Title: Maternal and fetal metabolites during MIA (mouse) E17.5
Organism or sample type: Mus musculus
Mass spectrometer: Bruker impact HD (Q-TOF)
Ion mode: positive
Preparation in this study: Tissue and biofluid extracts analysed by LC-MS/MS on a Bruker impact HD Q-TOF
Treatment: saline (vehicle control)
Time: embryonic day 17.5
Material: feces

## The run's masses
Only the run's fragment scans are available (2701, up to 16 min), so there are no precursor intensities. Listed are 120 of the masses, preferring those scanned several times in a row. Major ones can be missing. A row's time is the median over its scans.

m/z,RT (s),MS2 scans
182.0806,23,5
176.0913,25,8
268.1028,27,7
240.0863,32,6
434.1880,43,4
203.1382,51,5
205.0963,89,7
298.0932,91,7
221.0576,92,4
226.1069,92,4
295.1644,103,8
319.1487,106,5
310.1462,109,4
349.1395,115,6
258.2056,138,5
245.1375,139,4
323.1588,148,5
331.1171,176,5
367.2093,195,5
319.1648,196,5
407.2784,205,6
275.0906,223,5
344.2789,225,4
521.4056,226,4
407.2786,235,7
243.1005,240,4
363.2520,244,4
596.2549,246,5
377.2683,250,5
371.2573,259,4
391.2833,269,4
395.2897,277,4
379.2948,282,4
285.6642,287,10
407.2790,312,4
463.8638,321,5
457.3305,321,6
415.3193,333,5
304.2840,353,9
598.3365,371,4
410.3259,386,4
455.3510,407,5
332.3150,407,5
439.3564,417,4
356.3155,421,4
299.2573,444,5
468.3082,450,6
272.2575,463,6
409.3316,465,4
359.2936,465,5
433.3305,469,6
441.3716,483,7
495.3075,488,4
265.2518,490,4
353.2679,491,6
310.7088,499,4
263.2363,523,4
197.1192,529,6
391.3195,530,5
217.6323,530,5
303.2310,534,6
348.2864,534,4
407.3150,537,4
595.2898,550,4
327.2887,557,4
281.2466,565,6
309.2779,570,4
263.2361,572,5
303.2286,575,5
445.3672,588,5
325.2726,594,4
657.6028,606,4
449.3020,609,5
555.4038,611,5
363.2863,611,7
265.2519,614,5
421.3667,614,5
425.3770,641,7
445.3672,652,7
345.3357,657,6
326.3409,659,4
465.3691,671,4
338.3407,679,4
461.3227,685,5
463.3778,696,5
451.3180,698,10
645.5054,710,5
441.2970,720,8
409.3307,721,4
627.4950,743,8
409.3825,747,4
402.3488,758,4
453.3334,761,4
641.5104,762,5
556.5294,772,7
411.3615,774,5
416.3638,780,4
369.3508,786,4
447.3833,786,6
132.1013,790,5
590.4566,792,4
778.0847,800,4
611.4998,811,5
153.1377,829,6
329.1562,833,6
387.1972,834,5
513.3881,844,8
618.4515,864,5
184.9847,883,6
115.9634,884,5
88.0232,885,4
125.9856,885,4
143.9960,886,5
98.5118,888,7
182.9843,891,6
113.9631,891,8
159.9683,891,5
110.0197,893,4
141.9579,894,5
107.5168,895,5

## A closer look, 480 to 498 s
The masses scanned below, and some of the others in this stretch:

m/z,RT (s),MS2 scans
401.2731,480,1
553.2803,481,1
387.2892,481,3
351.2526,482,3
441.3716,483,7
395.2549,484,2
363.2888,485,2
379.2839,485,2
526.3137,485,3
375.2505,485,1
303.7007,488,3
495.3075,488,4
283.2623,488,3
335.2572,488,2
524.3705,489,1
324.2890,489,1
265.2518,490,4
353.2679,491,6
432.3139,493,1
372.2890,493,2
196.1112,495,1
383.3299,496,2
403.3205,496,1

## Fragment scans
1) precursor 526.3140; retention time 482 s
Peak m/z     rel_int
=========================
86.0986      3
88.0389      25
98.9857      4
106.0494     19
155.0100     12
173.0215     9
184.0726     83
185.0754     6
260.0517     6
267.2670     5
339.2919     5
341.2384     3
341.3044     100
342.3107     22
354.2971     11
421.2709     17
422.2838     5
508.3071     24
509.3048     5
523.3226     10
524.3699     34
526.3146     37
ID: [M+H]+ of LPS 18:0, C24H48NO9P.
Peak assignments: m/z 88.0389 C3H6NO2+; m/z 106.0494 C3H8NO3+; m/z 155.0100 C3H8O5P+; m/z 184.0726 C5H15NO4P+; m/z 260.0517 C6H15NO8P+; m/z 267.2670 C18H35O+; m/z 341.3044 C21H41O3+ (loss of C3H8NO6P); m/z 354.2971 C21H40NO3+ (loss of C3H9O6P); m/z 421.2709 C21H42O6P+ (loss of C3H7NO3); m/z 526.3146 precursor

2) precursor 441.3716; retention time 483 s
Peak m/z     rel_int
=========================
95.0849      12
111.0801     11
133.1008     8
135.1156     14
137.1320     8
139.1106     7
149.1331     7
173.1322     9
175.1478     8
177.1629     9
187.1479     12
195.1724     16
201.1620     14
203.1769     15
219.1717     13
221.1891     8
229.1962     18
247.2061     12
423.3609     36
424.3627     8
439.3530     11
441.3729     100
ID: Composition C30H49O2+; not identified further. Likely class: Prenol lipids.
Peak assignments: m/z 95.0849 C7H11+; m/z 111.0801 C7H11O+; m/z 133.1008 C10H13+; m/z 135.1156 C10H15+; m/z 137.1320 C10H17+; m/z 139.1106 C9H15O+; m/z 173.1322 C13H17+; m/z 175.1478 C13H19+; m/z 177.1629 C13H21+; m/z 187.1479 C14H19+; m/z 195.1724 C13H23O+; m/z 201.1620 C15H21+; m/z 221.1891 C15H25O+; m/z 247.2061 C17H27O+ (loss of C13H22O); m/z 423.3609 C30H47O+ (loss of H2O); m/z 441.3729 precursor

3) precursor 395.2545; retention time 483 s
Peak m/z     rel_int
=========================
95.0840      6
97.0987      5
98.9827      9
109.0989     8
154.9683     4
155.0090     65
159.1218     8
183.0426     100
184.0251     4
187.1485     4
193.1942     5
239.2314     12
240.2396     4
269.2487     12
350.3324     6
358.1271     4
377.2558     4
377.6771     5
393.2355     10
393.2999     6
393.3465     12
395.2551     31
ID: Ion formula probably C19H40O6P+.

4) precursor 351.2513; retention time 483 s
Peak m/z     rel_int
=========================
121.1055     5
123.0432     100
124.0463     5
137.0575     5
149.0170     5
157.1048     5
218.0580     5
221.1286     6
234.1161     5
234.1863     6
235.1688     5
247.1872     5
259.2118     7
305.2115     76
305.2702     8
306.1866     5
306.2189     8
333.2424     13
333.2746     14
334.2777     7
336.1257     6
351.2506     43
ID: Ion C21H35O4+, likely [M+H]+ of C21H34O4; structure open.
Peak assignments: m/z 123.0432 C7H7O2+; m/z 235.1688 C15H23O2+ (loss of C6H12O2); m/z 305.2115 C19H29O3+ (loss of C2H6O); m/z 333.2424 C21H33O3+ (loss of H2O); m/z 351.2506 precursor

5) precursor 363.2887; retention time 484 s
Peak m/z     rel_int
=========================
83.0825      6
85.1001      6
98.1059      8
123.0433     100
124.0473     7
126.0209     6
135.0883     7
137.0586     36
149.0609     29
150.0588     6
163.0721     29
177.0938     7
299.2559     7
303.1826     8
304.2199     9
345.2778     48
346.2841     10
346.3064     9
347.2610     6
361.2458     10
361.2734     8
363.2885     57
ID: Ion C23H39O3+, likely [M+H]+ of C23H38O3; structure open.
Structure candidates for C23H38O3 [M+H]+, most likely first: Hansfordiol E, CC(O)CCCCCCC=CCCCCCCCc1cc(O)cc(O)c1, p=5%; 2-[(Z,2R)-2-hydroxyheptadec-8-enyl]benzene-1,4-diol, CCCCCCCCC=CCCCCCC(O)Cc1cc(O)ccc1O, p=4%; 5-[(Z,11S)-11-hydroxyheptadec-8-enyl]benzene-1,3-diol, CCCCCCC(O)CC=CCCCCCCCc1cc(O)cc(O)c1, p=4%; something else, p=87%
Peak assignments: m/z 85.1001 C6H13+; m/z 123.0433 C7H7O2+; m/z 137.0586 C8H9O2+; m/z 299.2559 C18H35O3+ (loss of C5H4); m/z 345.2778 C23H37O2+ (loss of H2O); m/z 363.2885 precursor

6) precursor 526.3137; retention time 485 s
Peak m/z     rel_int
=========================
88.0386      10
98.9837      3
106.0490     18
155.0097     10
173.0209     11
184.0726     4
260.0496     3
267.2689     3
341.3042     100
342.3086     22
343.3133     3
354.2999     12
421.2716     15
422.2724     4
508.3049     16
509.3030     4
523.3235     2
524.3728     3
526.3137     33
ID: [M+H]+ of C24H48NO9P. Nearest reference: LPS 18:0; the fit is partial. (lysophosphatidylserine).
Peak assignments: m/z 98.9837 H4O4P+; m/z 106.0490 C3H8NO3+; m/z 155.0097 C3H8O5P+; m/z 173.0209 C3H10O6P+; m/z 184.0726 C5H15NO4P+; m/z 267.2689 C18H35O+; m/z 341.3042 C21H41O3+ (loss of C3H8NO6P); m/z 354.2999 C21H40NO3+ (loss of C3H9O6P); m/z 421.2716 C21H42O6P+ (loss of C3H7NO3); m/z 526.3137 precursor

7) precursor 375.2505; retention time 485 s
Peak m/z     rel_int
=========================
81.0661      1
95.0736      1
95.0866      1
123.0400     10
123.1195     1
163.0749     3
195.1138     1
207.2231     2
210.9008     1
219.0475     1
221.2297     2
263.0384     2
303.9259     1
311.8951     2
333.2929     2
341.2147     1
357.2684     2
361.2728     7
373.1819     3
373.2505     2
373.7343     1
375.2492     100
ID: Ion formula probably C21H36NaO4+. Another ion of the same compound would help confirm this.

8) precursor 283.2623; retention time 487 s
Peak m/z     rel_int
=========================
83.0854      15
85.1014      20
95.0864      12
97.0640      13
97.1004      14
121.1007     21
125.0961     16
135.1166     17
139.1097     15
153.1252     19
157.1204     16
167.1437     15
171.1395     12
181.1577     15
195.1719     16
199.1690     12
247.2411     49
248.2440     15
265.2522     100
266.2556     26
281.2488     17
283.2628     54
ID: Composition C18H35O2+; not identified further.
Peak assignments: m/z 83.0854 C6H11+; m/z 85.1014 C6H13+ (loss of C12H22O2); m/z 97.0640 C6H9O+ (loss of C12H26O); m/z 97.1004 C7H13+ (loss of C11H22O2); m/z 121.1007 C9H13+; m/z 125.0961 C8H13O+ (loss of C10H22O); m/z 135.1166 C10H15+; m/z 157.1204 C9H17O2+ (loss of C9H18); m/z 181.1577 C12H21O+ (loss of C6H14O); m/z 199.1690 C12H23O2+ (loss of C6H12); m/z 247.2411 C18H31+ (loss of 2 H2O); m/z 265.2522 C18H33O+ (loss of H2O); m/z 283.2628 precursor

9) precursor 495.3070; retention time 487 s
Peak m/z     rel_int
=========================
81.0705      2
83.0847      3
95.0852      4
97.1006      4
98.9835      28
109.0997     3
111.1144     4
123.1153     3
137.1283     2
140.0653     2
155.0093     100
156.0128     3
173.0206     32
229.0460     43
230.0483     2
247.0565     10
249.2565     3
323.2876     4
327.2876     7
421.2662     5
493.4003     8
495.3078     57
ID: Likely the lipid LPG O-18:2 (C24H47O8P, [M+H]+).
Peak assignments: m/z 97.1006 C7H13+; m/z 98.9835 H4O4P+; m/z 155.0093 C3H8O5P+; m/z 173.0206 C3H10O6P+; m/z 229.0460 C6H14O7P+; m/z 247.0565 C6H16O8P+; m/z 327.2876 C20H39O3+ (loss of C4H9O5P); m/z 495.3078 precursor

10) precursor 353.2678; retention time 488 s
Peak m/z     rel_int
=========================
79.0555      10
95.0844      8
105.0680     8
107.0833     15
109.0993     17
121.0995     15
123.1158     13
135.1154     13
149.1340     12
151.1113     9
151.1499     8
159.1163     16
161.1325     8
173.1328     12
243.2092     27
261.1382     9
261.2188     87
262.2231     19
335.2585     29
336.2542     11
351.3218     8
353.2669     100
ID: Ion C21H37O4+, likely [M+H]+ of C21H36O4; structure open. Likely class: Fatty Acyls.
Peak assignments: m/z 95.0844 C7H11+; m/z 121.0995 C9H13+; m/z 123.1158 C9H15+; m/z 135.1154 C10H15+; m/z 151.1113 C10H15O+; m/z 159.1163 C12H15+; m/z 161.1325 C12H17+ (loss of C9H20O4); m/z 173.1328 C13H17+; m/z 243.2092 C18H27+; m/z 261.2188 C18H29O+ (loss of C3H8O3); m/z 335.2585 C21H35O3+ (loss of H2O); m/z 353.2669 precursor

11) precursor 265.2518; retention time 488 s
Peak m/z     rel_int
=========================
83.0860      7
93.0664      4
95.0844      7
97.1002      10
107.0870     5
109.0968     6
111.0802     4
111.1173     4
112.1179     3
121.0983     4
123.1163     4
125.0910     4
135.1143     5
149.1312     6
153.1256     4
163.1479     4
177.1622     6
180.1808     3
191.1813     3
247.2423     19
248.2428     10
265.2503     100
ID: Composition C18H33O+; not identified further.
Peak assignments: m/z 83.0860 C6H11+ (loss of C12H22O); m/z 95.0844 C7H11+ (loss of C11H22O); m/z 97.1002 C7H13+ (loss of C11H20O); m/z 111.0802 C7H11O+ (loss of C11H22); m/z 111.1173 C8H15+ (loss of C10H18O); m/z 123.1163 C9H15+ (loss of C9H18O); m/z 149.1312 C11H17+ (loss of C7H16O); m/z 153.1256 C10H17O+ (loss of C8H16); m/z 163.1479 C12H19+ (loss of C6H14O); m/z 177.1622 C13H21+ (loss of C5H12O); m/z 247.2423 C18H31+ (loss of H2O); m/z 265.2503 precursor

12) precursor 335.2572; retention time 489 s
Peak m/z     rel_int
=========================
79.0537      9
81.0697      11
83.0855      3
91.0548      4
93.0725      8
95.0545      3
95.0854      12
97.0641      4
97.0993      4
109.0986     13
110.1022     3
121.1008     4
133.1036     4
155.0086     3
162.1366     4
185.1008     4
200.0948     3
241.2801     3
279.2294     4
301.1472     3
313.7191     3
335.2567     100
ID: Elutes with scan 10, and the two masses fit one molecule, C21H36O4, as [M+H]+ there and [M+H-H2O]+ here. The ion is then C21H35O3+.

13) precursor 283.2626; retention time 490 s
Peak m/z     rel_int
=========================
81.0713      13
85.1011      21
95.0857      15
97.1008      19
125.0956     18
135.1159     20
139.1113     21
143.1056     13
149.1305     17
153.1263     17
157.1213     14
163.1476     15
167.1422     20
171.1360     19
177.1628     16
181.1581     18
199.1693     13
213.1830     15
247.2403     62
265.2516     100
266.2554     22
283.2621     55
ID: Composition C18H35O2+; not identified further.
Peak assignments: m/z 85.1011 C6H13+ (loss of C12H22O2); m/z 95.0857 C7H11+ (loss of C11H24O2); m/z 97.1008 C7H13+ (loss of C11H22O2); m/z 125.0956 C8H13O+ (loss of C10H22O); m/z 135.1159 C10H15+; m/z 139.1113 C9H15O+ (loss of C9H20O); m/z 143.1056 C8H15O2+ (loss of C10H20); m/z 153.1263 C10H17O+ (loss of C8H18O); m/z 157.1213 C9H17O2+ (loss of C9H18); m/z 167.1422 C11H19O+ (loss of C7H16O); m/z 171.1360 C10H19O2+ (loss of C8H16); m/z 181.1581 C12H21O+ (loss of C6H14O); m/z 199.1693 C12H23O2+ (loss of C6H12); m/z 213.1830 C13H25O2+ (loss of C5H10); m/z 247.2403 C18H31+ (loss of 2 H2O); m/z 265.2516 C18H33O+ (loss of H2O); m/z 283.2621 precursor

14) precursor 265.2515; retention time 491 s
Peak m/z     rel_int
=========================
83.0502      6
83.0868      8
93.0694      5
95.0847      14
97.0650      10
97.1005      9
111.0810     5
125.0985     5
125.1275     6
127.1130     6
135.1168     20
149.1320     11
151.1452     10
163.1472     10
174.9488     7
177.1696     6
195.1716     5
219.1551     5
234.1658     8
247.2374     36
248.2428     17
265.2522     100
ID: Composition C18H33O+; not identified further.

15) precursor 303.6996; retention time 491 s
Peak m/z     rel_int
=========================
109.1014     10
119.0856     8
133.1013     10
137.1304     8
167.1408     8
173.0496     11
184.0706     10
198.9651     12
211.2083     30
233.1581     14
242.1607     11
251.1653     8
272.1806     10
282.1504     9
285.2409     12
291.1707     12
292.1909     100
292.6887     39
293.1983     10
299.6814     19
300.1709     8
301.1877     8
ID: No annotation.

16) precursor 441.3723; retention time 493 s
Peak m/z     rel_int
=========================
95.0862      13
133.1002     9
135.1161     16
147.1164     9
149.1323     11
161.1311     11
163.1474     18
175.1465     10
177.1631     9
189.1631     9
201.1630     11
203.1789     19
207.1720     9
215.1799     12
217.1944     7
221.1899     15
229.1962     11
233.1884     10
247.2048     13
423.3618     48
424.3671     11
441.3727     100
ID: Composition C30H49O2+; not identified further. Likely class: Prenol lipids.
Peak assignments: m/z 95.0862 C7H11+; m/z 133.1002 C10H13+; m/z 135.1161 C10H15+; m/z 147.1164 C11H15+; m/z 149.1323 C11H17+; m/z 161.1311 C12H17+; m/z 163.1474 C12H19+; m/z 175.1465 C13H19+; m/z 177.1631 C13H21+; m/z 189.1631 C14H21+; m/z 201.1630 C15H21+; m/z 203.1789 C15H23+; m/z 207.1720 C14H23O+; m/z 215.1799 C16H23+; m/z 217.1944 C16H25+; m/z 221.1899 C15H25O+; m/z 233.1884 C16H25O+; m/z 247.2048 C17H27O+ (loss of C13H22O); m/z 423.3618 C30H47O+ (loss of H2O); m/z 441.3727 precursor

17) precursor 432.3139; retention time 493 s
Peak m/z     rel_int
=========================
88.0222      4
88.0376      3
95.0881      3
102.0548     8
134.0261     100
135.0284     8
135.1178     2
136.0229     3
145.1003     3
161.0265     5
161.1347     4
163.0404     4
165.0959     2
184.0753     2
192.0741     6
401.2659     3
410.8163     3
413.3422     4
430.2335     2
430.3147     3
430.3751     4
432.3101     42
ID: Low-mass fragments fit 102.0548 C4H8NO2+. Formula candidates: C23H46NO4S+ 0.48.

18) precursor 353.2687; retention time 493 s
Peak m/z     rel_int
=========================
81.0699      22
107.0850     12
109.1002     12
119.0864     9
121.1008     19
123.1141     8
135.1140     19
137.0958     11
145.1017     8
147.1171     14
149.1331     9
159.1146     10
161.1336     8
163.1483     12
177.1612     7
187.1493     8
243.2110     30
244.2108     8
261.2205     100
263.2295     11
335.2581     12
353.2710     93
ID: Tentative: MG 18:3 (C21H36O4, [M+H]+). Compound class: monoacylglycerol.
Peak assignments: m/z 81.0699 C6H9+; m/z 107.0850 C8H11+; m/z 109.1002 C8H13+; m/z 121.1008 C9H13+; m/z 137.0958 C9H13O+; m/z 147.1171 C11H15+; m/z 163.1483 C12H19+ (loss of C9H18O4); m/z 243.2110 C18H27+; m/z 261.2205 C18H29O+ (loss of C3H8O3); m/z 335.2581 C21H35O3+ (loss of H2O); m/z 353.2710 precursor

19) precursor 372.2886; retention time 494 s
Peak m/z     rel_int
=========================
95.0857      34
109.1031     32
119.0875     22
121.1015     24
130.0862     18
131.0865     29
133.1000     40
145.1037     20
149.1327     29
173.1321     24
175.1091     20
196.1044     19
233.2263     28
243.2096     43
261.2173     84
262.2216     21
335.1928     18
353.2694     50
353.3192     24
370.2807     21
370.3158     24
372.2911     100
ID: Low-mass fragments fit 173.1321 C13H17+, 149.1327 C11H17+, 133.1000 C10H13+, 130.0862 C6H12NO2+, 121.1015 C9H13+, 95.0857 C7H11+.

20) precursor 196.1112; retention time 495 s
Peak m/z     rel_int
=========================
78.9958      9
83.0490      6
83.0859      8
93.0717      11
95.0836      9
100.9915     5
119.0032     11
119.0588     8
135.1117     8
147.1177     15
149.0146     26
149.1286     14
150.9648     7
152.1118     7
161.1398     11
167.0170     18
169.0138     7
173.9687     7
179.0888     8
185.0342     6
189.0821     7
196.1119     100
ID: Low-mass fragments fit 135.1117 C5H15N2O2+.

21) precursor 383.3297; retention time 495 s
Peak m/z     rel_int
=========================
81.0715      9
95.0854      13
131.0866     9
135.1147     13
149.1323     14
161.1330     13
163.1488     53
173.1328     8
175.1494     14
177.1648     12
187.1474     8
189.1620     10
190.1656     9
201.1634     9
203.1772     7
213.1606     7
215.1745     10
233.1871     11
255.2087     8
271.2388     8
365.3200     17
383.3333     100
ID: Losses from the precursor: H2O to 365.3200. Low-mass fragments fit 173.1328 C13H17+, 149.1323 C11H17+, 95.0854 C7H11+.

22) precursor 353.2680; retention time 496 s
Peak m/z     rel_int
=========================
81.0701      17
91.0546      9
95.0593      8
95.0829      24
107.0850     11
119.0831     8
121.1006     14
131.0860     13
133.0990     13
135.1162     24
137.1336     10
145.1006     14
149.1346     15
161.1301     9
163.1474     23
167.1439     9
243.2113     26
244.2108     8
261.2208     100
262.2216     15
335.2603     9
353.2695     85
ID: Composition C21H37O4+; not identified further.
Peak assignments: m/z 81.0701 C6H9+; m/z 91.0546 C7H7+; m/z 107.0850 C8H11+; m/z 121.1006 C9H13+; m/z 131.0860 C10H11+; m/z 135.1162 C10H15+; m/z 145.1006 C11H13+; m/z 163.1474 C12H19+ (loss of C9H18O4); m/z 243.2113 C18H27+; m/z 261.2208 C18H29O+ (loss of C3H8O3); m/z 353.2695 precursor

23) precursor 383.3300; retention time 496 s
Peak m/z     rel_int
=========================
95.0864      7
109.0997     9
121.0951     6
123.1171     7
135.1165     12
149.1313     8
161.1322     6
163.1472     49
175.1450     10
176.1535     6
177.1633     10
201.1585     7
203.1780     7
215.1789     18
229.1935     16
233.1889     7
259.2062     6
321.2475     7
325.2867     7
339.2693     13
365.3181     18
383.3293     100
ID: Composition C27H43O+; not identified further.
Peak assignments: m/z 109.0997 C8H13+; m/z 123.1171 C9H15+; m/z 135.1165 C10H15+; m/z 149.1313 C11H17+; m/z 161.1322 C12H17+; m/z 163.1472 C12H19+; m/z 177.1633 C13H21+; m/z 203.1780 C15H23+ (loss of C12H20O); m/z 215.1789 C16H23+ (loss of C11H20O); m/z 229.1935 C17H25+ (loss of C10H18O); m/z 233.1889 C16H25O+ (loss of C11H18); m/z 259.2062 C18H27O+ (loss of C9H16); m/z 325.2867 C24H37+ (loss of C3H6O); m/z 365.3181 C27H41+ (loss of H2O); m/z 383.3293 precursor

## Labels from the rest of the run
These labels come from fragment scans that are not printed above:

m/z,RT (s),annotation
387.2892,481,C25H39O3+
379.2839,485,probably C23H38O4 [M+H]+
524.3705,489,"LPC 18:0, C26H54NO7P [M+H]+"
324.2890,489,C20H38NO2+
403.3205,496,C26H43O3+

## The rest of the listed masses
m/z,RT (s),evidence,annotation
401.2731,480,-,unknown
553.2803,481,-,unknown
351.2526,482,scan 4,probably C21H34O4 [M+H]+
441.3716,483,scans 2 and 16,C30H49O2+
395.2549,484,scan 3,tentatively C19H40O6P+
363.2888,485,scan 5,probably C23H38O3 [M+H]+
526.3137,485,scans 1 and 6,"LPS 18:0, C24H48NO9P [M+H]+"
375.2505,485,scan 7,tentatively C21H36NaO4+
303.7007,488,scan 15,unknown
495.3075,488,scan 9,"likely LPG O-18:2, C24H47O8P [M+H]+"
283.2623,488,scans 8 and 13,C18H35O2+
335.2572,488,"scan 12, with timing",probably [M+H-H2O]+ of the molecule that gives 353.2679 (tentatively MG 18:3 or an isomer)
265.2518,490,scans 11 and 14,C18H33O+
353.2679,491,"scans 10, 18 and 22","tentatively MG 18:3 or an isomer, C21H36O4 [M+H]+"
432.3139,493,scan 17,unknown
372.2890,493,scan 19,unknown
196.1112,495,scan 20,unknown
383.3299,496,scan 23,C27H43O+

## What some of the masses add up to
- At 491 s, 2 masses probably come from one molecule, tentatively MG 18:3 or an isomer (C21H36O4): 353.2679 [M+H]+ and 335.2572 [M+H-H2O]+.